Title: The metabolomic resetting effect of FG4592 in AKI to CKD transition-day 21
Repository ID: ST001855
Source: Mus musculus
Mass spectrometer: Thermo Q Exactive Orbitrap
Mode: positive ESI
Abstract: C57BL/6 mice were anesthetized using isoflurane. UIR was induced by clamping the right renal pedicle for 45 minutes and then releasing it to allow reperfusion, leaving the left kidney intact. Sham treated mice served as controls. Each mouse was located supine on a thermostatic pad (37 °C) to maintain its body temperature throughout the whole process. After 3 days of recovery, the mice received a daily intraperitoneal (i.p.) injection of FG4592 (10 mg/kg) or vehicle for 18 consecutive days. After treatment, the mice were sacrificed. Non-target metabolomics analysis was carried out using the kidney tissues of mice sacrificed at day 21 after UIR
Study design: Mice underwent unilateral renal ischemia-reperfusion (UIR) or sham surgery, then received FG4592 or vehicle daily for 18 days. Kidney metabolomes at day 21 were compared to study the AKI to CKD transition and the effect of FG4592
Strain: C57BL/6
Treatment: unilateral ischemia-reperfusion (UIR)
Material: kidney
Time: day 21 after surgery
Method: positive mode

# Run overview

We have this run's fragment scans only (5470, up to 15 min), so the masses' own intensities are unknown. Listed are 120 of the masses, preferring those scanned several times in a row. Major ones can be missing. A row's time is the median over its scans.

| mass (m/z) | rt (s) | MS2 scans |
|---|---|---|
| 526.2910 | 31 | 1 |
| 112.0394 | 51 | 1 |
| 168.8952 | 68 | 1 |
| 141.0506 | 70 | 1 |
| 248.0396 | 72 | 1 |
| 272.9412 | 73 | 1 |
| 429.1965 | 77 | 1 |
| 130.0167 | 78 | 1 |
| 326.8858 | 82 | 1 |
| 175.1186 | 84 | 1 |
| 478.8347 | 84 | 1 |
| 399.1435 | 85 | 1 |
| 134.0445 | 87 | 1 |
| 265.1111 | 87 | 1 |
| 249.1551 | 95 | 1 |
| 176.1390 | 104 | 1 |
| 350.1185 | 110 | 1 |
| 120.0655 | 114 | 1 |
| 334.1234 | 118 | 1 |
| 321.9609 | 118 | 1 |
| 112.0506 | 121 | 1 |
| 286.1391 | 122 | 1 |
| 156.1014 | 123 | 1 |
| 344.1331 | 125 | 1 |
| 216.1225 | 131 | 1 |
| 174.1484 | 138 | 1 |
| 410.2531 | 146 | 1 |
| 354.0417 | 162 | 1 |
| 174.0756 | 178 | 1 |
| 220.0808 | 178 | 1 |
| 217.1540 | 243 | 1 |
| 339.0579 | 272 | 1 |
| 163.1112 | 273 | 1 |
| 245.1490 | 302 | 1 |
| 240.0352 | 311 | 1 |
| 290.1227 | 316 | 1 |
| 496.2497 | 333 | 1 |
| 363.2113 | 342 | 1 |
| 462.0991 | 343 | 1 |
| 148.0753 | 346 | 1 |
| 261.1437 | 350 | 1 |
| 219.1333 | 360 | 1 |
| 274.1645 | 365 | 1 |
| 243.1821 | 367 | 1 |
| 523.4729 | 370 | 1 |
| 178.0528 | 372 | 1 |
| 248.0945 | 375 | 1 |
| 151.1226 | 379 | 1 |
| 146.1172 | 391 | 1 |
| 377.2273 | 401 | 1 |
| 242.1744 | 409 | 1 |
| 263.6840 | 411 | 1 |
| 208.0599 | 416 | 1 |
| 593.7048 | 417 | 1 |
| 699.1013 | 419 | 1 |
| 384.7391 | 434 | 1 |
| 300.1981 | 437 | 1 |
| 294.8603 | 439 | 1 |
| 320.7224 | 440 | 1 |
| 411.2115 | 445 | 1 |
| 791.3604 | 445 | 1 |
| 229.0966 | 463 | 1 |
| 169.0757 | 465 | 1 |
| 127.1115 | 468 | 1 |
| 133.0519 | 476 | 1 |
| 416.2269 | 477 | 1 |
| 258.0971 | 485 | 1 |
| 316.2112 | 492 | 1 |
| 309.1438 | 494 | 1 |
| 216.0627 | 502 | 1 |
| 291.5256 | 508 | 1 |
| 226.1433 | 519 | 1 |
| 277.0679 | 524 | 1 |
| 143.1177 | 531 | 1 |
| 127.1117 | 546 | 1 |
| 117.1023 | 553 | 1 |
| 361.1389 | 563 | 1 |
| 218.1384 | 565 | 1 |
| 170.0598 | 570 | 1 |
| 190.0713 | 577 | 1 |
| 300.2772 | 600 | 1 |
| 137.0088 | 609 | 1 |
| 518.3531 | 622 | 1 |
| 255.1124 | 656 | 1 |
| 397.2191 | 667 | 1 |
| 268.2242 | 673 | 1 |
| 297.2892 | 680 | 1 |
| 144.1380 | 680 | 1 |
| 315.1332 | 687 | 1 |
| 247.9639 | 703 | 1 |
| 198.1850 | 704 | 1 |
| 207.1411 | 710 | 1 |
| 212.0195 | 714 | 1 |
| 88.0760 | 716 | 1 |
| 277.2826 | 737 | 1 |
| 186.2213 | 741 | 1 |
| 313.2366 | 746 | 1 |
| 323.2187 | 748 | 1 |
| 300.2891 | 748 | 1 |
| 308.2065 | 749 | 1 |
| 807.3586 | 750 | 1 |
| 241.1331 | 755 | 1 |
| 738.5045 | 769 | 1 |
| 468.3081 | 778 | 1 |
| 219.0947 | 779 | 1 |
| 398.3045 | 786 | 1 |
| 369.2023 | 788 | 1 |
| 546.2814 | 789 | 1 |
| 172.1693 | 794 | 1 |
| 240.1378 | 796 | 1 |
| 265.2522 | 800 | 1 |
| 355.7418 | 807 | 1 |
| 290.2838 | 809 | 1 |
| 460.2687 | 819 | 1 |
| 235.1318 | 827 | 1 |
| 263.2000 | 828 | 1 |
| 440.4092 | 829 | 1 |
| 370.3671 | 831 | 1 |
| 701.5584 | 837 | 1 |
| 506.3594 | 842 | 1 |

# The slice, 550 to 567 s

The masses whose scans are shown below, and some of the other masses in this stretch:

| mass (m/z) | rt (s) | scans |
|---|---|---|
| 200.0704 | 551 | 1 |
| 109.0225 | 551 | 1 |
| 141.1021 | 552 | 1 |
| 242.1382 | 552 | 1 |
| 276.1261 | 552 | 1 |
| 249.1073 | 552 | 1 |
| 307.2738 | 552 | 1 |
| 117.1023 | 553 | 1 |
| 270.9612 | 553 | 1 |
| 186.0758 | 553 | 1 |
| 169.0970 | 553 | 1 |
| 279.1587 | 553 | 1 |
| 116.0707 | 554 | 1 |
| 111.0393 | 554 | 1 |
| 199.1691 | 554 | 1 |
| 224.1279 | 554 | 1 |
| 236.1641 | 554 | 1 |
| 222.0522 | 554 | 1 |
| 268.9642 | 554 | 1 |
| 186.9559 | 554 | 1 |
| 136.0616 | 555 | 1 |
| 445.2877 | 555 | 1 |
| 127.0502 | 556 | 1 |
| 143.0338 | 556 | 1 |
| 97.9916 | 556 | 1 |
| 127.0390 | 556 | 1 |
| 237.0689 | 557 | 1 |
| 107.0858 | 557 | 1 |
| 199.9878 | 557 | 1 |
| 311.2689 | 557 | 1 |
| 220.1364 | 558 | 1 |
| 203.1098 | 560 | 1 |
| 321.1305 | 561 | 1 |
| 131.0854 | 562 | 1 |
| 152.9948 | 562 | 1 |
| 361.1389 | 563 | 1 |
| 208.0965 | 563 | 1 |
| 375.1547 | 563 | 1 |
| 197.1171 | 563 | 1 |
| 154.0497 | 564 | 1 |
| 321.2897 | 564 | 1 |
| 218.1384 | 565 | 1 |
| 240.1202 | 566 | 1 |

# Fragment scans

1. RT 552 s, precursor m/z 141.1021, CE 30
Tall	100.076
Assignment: Composition C7H13N2O+; not identified further.
Annotated peaks:
100.076 = C5H10NO+

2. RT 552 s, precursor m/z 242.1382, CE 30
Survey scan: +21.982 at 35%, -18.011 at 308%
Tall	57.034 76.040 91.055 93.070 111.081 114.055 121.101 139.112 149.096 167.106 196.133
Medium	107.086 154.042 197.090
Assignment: C12H20NO4+; most likely C12H19NO4 as [M+H]+. No structure assigned. Class: Carboxylic acids and derivatives.
Annotated peaks:
57.034 = C3H5O+
76.040 = C2H6NO2+
91.055 = C7H7+
93.070 = C7H9+
107.086 = C8H11+
111.081 = C7H11O+
114.055 = C5H8NO2+
121.101 = C9H13+
139.112 = C9H15O+
149.096 = C10H13O+
167.106 = C10H15O2+
196.133 = C11H18NO2+

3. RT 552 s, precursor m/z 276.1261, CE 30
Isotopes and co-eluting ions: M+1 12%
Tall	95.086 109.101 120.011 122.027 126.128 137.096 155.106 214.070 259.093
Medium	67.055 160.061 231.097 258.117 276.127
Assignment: C12H22NO4S+; most likely C12H21NO4S as [M+H]+. No structure assigned. Class: Carboxylic acids and derivatives.
Annotated peaks:
67.055 = C5H7+
95.086 = C7H11+
109.101 = C8H13+
120.011 = C3H6NO2S+
122.027 = C3H8NO2S+
126.128 = C8H16N+
137.096 = C9H13O+
155.106 = C9H15O2+
160.061 = C6H10NO4+
258.117 = C12H20NO3S+
276.127 = C12H22NO4S+ (precursor)

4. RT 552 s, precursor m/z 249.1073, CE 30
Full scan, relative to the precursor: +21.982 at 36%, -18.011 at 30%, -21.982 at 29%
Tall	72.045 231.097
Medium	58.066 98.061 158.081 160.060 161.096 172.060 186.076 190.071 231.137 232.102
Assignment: C9H17N2O6+; most likely C9H16N2O6 as [M+H]+. No structure assigned.
Annotated peaks:
58.066 = C3H8N+
72.045 = C3H6NO+
98.061 = C5H8NO+
158.081 = C7H12NO3+
160.060 = C6H10NO4+
172.060 = C7H10NO4+
186.076 = C8H12NO4+
190.071 = C7H12NO5+
231.097 = C9H15N2O5+

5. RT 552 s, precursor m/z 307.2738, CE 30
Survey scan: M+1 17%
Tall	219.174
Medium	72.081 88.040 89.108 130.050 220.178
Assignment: C19H35N2O+; most likely C19H34N2O as [M+H]+. No structure assigned. Class: Benzene and substituted derivatives.
Ranked candidates for C19H34N2O [M+H]+:
CN(C)CCNCc1cc(C(C)(C)C)c(O)c(C(C)(C)C)c1: 22%
CC(C)(C)c1cc(CNCCCCN)cc(C(C)(C)C)c1O (in silico): 10%
not listed: 68%
Annotated peaks:
72.081 = C4H10N+
89.108 = C4H13N2+
219.174 = C15H23O+

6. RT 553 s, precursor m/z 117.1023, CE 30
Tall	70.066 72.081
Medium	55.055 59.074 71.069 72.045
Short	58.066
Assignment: Composition C5H13N2O+; not identified further.
Annotated peaks:
55.055 = C4H7+
58.066 = C3H8N+
70.066 = C4H8N+
72.045 = C3H6NO+
72.081 = C4H10N+

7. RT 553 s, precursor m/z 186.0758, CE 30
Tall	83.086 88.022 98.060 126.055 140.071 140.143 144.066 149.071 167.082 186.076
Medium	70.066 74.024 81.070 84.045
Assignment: Ion formula probably C8H12NO4+. The spectrum may be mixed.
Annotated peaks:
70.066 = C4H8N+
74.024 = C2H4NO2+
81.070 = C6H9+
83.086 = C6H11+
84.045 = C4H6NO+
98.060 = C5H8NO+
126.055 = C6H8NO2+
140.071 = C7H10NO2+
144.066 = C6H10NO3+
186.076 = C8H12NO4+ (precursor)

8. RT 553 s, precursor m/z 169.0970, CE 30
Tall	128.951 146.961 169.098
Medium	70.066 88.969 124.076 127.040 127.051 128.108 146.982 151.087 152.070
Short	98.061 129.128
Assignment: Ion formula probably C8H13N2O2+. Some main peaks are unassigned, so the spectrum may be mixed. The spectrum may be mixed.

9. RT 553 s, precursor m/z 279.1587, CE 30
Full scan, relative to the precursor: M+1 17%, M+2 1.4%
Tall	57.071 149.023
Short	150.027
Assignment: Tentatively Dibutyl phthalate, CCCCOC(=O)c1ccccc1C(=O)OCCCC or a related isomer (C16H22O4, [M+H]+). Class: Benzene and substituted derivatives.
Annotated peaks:
57.071 = C4H9+
149.023 = C8H5O3+

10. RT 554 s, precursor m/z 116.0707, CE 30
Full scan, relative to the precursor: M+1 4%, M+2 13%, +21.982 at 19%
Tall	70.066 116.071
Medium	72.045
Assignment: [M+H]+ of C5H9NO2, probably Proline, O=C(O)C1CCCN1. Class: Carboxylic acids and derivatives.
Ranked candidates for C5H9NO2 [M+H]+:
Proline, O=C(O)C1CCCN1: 79%
not listed: 21%
Annotated peaks:
70.066 = C4H8N+ pyrrolinium (proline/pyrrolidine immonium)
72.045 = C3H6NO+
116.071 = C5H10NO2+ (precursor)

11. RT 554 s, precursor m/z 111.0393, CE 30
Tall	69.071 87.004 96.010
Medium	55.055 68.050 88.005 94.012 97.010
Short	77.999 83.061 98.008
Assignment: Not annotated. The spectrum may be mixed.

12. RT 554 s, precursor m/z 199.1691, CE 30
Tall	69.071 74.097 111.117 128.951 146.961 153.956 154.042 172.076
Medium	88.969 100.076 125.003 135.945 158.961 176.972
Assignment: Composition C12H23O2+; not identified further. Some main peaks are unassigned, so the spectrum may be mixed. The spectrum may be mixed.

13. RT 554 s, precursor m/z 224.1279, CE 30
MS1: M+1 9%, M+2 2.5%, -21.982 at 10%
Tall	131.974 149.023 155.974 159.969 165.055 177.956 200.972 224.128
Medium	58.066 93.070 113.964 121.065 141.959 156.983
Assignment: Ion formula probably C12H18NO3+. Some main peaks are unassigned, so the spectrum may be mixed.

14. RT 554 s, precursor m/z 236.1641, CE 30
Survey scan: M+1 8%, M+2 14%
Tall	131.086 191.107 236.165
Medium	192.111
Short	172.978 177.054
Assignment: Candidate ion formulas, none certain: C14H22NO2+, score 0.71. If C14H22NO2+: assigned ions: 191.107 C12H15O2+, 131.086 C10H11+. Neutral losses: C2H7N to 191.107.

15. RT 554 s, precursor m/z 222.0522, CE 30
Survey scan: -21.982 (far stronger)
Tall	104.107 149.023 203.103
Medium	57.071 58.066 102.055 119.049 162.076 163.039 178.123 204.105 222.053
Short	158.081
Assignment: Fragments with one fitting formula: 102.055 C4H8NO2+.

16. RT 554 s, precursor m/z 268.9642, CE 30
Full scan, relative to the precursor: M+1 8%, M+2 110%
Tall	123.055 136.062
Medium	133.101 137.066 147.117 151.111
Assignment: Ion formula probably C8H8Cl3N2O2+.
Ranked candidates for C8H7Cl3N2O2 [M+H]+:
N-(2,2,2-trichloro-1-hydroxyethyl)pyridine-3-carboxamide, O=C(NC(O)C(Cl)(Cl)Cl)c1cccnc1: 34%
not listed: 66%
Annotated peaks:
123.055 = C6H7N2O+

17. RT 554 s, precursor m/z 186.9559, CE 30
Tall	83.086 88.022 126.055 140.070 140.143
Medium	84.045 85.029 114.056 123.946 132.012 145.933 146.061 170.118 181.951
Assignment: Probably not a sample metabolite as such: iron adduct ion, FeC4H5NO4+. The spectrum may be mixed.

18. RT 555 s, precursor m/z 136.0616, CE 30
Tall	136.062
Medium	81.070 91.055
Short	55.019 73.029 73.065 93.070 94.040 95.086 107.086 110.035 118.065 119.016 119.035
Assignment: Ion formula probably C5H6N5+. The spectrum may be mixed.

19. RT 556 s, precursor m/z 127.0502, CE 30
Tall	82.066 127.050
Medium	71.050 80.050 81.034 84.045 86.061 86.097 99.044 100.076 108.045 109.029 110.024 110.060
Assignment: C5H7N2O2+; most likely C5H6N2O2 as [M+H]+. No structure assigned. The spectrum may be mixed.

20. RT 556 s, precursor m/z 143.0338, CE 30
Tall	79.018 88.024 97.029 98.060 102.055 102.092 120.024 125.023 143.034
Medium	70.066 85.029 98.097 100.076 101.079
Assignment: Neutral losses: H2O to 125.023, CH2O2 + H2O to 79.018. Fragments with one fitting formula: 125.023 C6H5O3+, 97.029 C5H5O2+, 85.029 C4H5O2+, 79.018 C5H3O+. The spectrum may be mixed.

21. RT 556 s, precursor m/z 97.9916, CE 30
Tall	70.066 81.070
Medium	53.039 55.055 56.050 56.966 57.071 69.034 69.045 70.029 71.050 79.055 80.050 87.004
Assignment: Not annotated. The spectrum may be mixed.

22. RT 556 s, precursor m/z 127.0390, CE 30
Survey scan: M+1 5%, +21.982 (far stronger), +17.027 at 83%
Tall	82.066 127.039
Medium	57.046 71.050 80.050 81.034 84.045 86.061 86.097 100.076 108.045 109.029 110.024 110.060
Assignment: Neutral losses: H2O to 109.029, CH2O2 to 81.034. Fragments with one fitting formula: 109.029 C6H5O2+, 81.034 C5H5O+, 71.050 C4H7O+.

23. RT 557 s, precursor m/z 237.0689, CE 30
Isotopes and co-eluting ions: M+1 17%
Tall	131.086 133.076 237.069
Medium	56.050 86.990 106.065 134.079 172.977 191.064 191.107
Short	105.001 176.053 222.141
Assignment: C11H13N2O2S+; most likely C11H12N2O2S as [M+H]+. No structure assigned. Class: Carboxylic acids and derivatives.
Annotated peaks:
56.050 = C3H6N+
86.990 = C3H3OS+
105.001 = C3H5O2S+
106.065 = C7H8N+
131.086 = C10H11+
133.076 = C8H9N2+
176.053 = C10H10NS+
191.064 = C10H11N2S+
237.069 = C11H13N2O2S+ (precursor)

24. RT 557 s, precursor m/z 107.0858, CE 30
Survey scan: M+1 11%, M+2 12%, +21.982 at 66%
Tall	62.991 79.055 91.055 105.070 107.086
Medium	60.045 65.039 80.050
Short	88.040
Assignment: Composition C8H11+; not identified further.

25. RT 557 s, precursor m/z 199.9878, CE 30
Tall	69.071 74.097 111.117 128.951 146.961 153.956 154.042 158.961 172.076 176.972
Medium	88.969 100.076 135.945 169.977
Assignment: Probably not a sample metabolite as such: iron adduct ion, FeC5H8N2O3+. The spectrum may be mixed.

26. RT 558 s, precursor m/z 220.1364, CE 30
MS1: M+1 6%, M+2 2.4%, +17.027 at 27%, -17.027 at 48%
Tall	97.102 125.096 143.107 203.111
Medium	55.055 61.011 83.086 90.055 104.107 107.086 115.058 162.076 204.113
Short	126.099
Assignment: Composition C10H22NO2S+; not identified further. This ion alone may not settle the call.
Annotated peaks:
55.055 = C4H7+
61.011 = C2H5S+
83.086 = C6H11+
97.102 = C7H13+
107.086 = C8H11+
115.058 = C6H11S+
125.096 = C8H13O+
143.107 = C8H15O2+
203.111 = C10H19O2S+

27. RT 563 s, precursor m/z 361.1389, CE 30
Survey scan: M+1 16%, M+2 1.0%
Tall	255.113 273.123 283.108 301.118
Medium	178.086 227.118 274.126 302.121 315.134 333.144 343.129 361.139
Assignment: C18H21N2O6+; most likely C18H20N2O6 as [M+H]+. No structure assigned.
Ranked candidates for C18H20N2O6 [M+H]+:
CC1=C(CCC(=O)O)C(=Cc2[nH]c(C=O)c(C)c2CCC(=O)O)NC1=O (in silico): 9%
Cc1c(-c2[nH]c(C=O)c(CCC(=O)O)c2C)[nH]c(C=O)c1CCC(=O)O (in silico): 3%
Cc1c(C=O)[nH]c(-c2[nH]c(C=O)c(C)c2CCC(=O)O)c1CCC(=O)O (in silico): 3%
not listed: 85%
Annotated peaks:
178.086 = C10H12NO2+
227.118 = C14H15N2O+
255.113 = C15H15N2O2+
273.123 = C15H17N2O3+
283.108 = C16H15N2O3+
301.118 = C16H17N2O4+
315.134 = C17H19N2O4+
333.144 = C17H21N2O5+
343.129 = C18H19N2O5+
361.139 = C18H21N2O6+ (precursor)

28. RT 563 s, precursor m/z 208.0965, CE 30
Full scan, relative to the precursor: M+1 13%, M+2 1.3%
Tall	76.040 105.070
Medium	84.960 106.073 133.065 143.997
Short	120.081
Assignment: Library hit: Phenylpropionylglycine; C11H13NO3; [M+H]+; O=C(O)CNC(=O)CCc1ccccc1. (Organic acids and derivatives / Carboxylic acids and derivatives).
Annotated peaks:
76.040 = C2H6NO2+
105.070 = C8H9+ from *CCc1ccccc1
133.065 = C9H9O+ from *C(=O)CCc1ccccc1

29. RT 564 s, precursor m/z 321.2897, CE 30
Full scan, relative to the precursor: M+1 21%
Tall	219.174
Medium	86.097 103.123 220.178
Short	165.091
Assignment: C20H37N2O+; most likely C20H36N2O as [M+H]+. No structure assigned. Class: Benzene and substituted derivatives.
Ranked candidates for C20H36N2O [M+H]+:
CC(C)(C)c1cc(CNCCCCCN)cc(C(C)(C)C)c1O (in silico): 9%
CN(C)CCCNCc1cc(C(C)(C)C)c(O)c(C(C)(C)C)c1 (in silico): 6%
not listed: 85%
Annotated peaks:
86.097 = C5H12N+
103.123 = C5H15N2+
219.174 = C15H23O+

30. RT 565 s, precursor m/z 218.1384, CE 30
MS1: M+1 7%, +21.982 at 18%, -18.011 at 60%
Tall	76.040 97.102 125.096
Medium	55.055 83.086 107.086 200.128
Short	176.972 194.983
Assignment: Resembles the [M+H]+ spectrum of 3-hydroxynonanoyl glycine (CCCCCCC(O)CC(=O)NCC(=O)O, m/z 232.1543); the precursor differs by -CH2. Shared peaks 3, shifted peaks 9. Likely C10H19NO4, observed as [M+H]+. Reads as one CH2 fewer (demethylated form or lower homolog). The formula is firmer than the structure.
Annotated peaks:
55.055 = C4H7+
76.040 = C2H6NO2+
83.086 = C6H11+
97.102 = C7H13+
107.086 = C8H11+
125.096 = C8H13O+
200.128 = C10H18NO3+

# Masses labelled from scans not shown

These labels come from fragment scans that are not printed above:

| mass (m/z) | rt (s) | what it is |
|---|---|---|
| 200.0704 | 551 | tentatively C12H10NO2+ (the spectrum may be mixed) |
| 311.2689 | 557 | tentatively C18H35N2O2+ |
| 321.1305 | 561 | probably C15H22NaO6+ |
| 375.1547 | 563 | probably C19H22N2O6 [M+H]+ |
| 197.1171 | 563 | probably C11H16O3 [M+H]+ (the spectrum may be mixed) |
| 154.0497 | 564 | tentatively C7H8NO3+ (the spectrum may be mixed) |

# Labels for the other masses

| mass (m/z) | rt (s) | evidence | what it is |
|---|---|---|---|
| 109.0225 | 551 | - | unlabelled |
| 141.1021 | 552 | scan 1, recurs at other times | C7H13N2O+ (perhaps background, or a peak's tail) |
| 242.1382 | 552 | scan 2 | probably C12H19NO4 [M+H]+ |
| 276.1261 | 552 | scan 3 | probably C12H21NO4S [M+H]+ |
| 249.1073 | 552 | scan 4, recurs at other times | probably C9H16N2O6 [M+H]+ (perhaps background, or a peak's tail) |
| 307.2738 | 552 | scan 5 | probably C19H34N2O [M+H]+ |
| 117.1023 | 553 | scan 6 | C5H13N2O+ |
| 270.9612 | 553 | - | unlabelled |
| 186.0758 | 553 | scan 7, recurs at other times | tentatively C8H12NO4+ (the spectrum may be mixed) (perhaps background, or a peak's tail) |
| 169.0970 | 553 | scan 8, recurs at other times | tentatively C8H13N2O2+ (the spectrum may be mixed) (perhaps background, or a peak's tail) |
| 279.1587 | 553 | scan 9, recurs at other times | tentatively Dibutyl phthalate or an isomer, C16H22O4 [M+H]+, usually a lab contaminant (perhaps background, or a peak's tail) |
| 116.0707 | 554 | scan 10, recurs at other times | likely Proline, C5H9NO2 [M+H]+ (perhaps background, or a peak's tail) |
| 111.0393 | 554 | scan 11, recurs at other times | unlabelled (perhaps background, or a peak's tail) |
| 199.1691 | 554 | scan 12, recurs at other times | probably C12H23O2+ (the spectrum may be mixed) (perhaps background, or a peak's tail) |
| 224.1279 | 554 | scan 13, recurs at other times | tentatively C12H18NO3+ (the spectrum may be mixed) (perhaps background, or a peak's tail) |
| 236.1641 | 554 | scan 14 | unlabelled |
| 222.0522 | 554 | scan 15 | unlabelled |
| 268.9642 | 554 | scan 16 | tentatively C8H8Cl3N2O2+ |
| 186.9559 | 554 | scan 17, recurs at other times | probably an iron adduct ion (perhaps background, or a peak's tail) |
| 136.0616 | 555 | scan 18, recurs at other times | tentatively C5H6N5+ (the spectrum may be mixed) (perhaps background, or a peak's tail) |
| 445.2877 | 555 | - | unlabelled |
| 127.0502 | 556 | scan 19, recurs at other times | probably C5H6N2O2 [M+H]+ (the spectrum may be mixed) (perhaps background, or a peak's tail) |
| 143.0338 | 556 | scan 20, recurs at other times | unlabelled (perhaps background, or a peak's tail) |
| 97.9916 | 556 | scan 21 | unlabelled |
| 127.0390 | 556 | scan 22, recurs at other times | unlabelled (perhaps background, or a peak's tail) |
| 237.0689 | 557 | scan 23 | probably C11H12N2O2S [M+H]+ |
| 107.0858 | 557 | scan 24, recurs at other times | probably C8H11+ (perhaps background, or a peak's tail) |
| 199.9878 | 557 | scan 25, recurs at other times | probably an iron adduct ion (perhaps background, or a peak's tail) |
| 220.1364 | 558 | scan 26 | probably C10H22NO2S+ |
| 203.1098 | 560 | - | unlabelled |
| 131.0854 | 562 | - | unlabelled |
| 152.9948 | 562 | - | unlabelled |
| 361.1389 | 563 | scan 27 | probably C18H20N2O6 [M+H]+ |
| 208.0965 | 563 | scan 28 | putatively Phenylpropionylglycine, C11H13NO3 [M+H]+ |
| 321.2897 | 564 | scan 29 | probably C20H36N2O [M+H]+ |
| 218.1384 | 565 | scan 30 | probably C10H19NO4 [M+H]+ |
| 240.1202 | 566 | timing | probably [M+Na]+ of the molecule that gives 218.1384 (C10H19NO4) |

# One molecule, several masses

- At 565 s, 2 masses probably come from one molecule, C10H19NO4: 218.1384 [M+H]+ and 240.1202 [M+Na]+.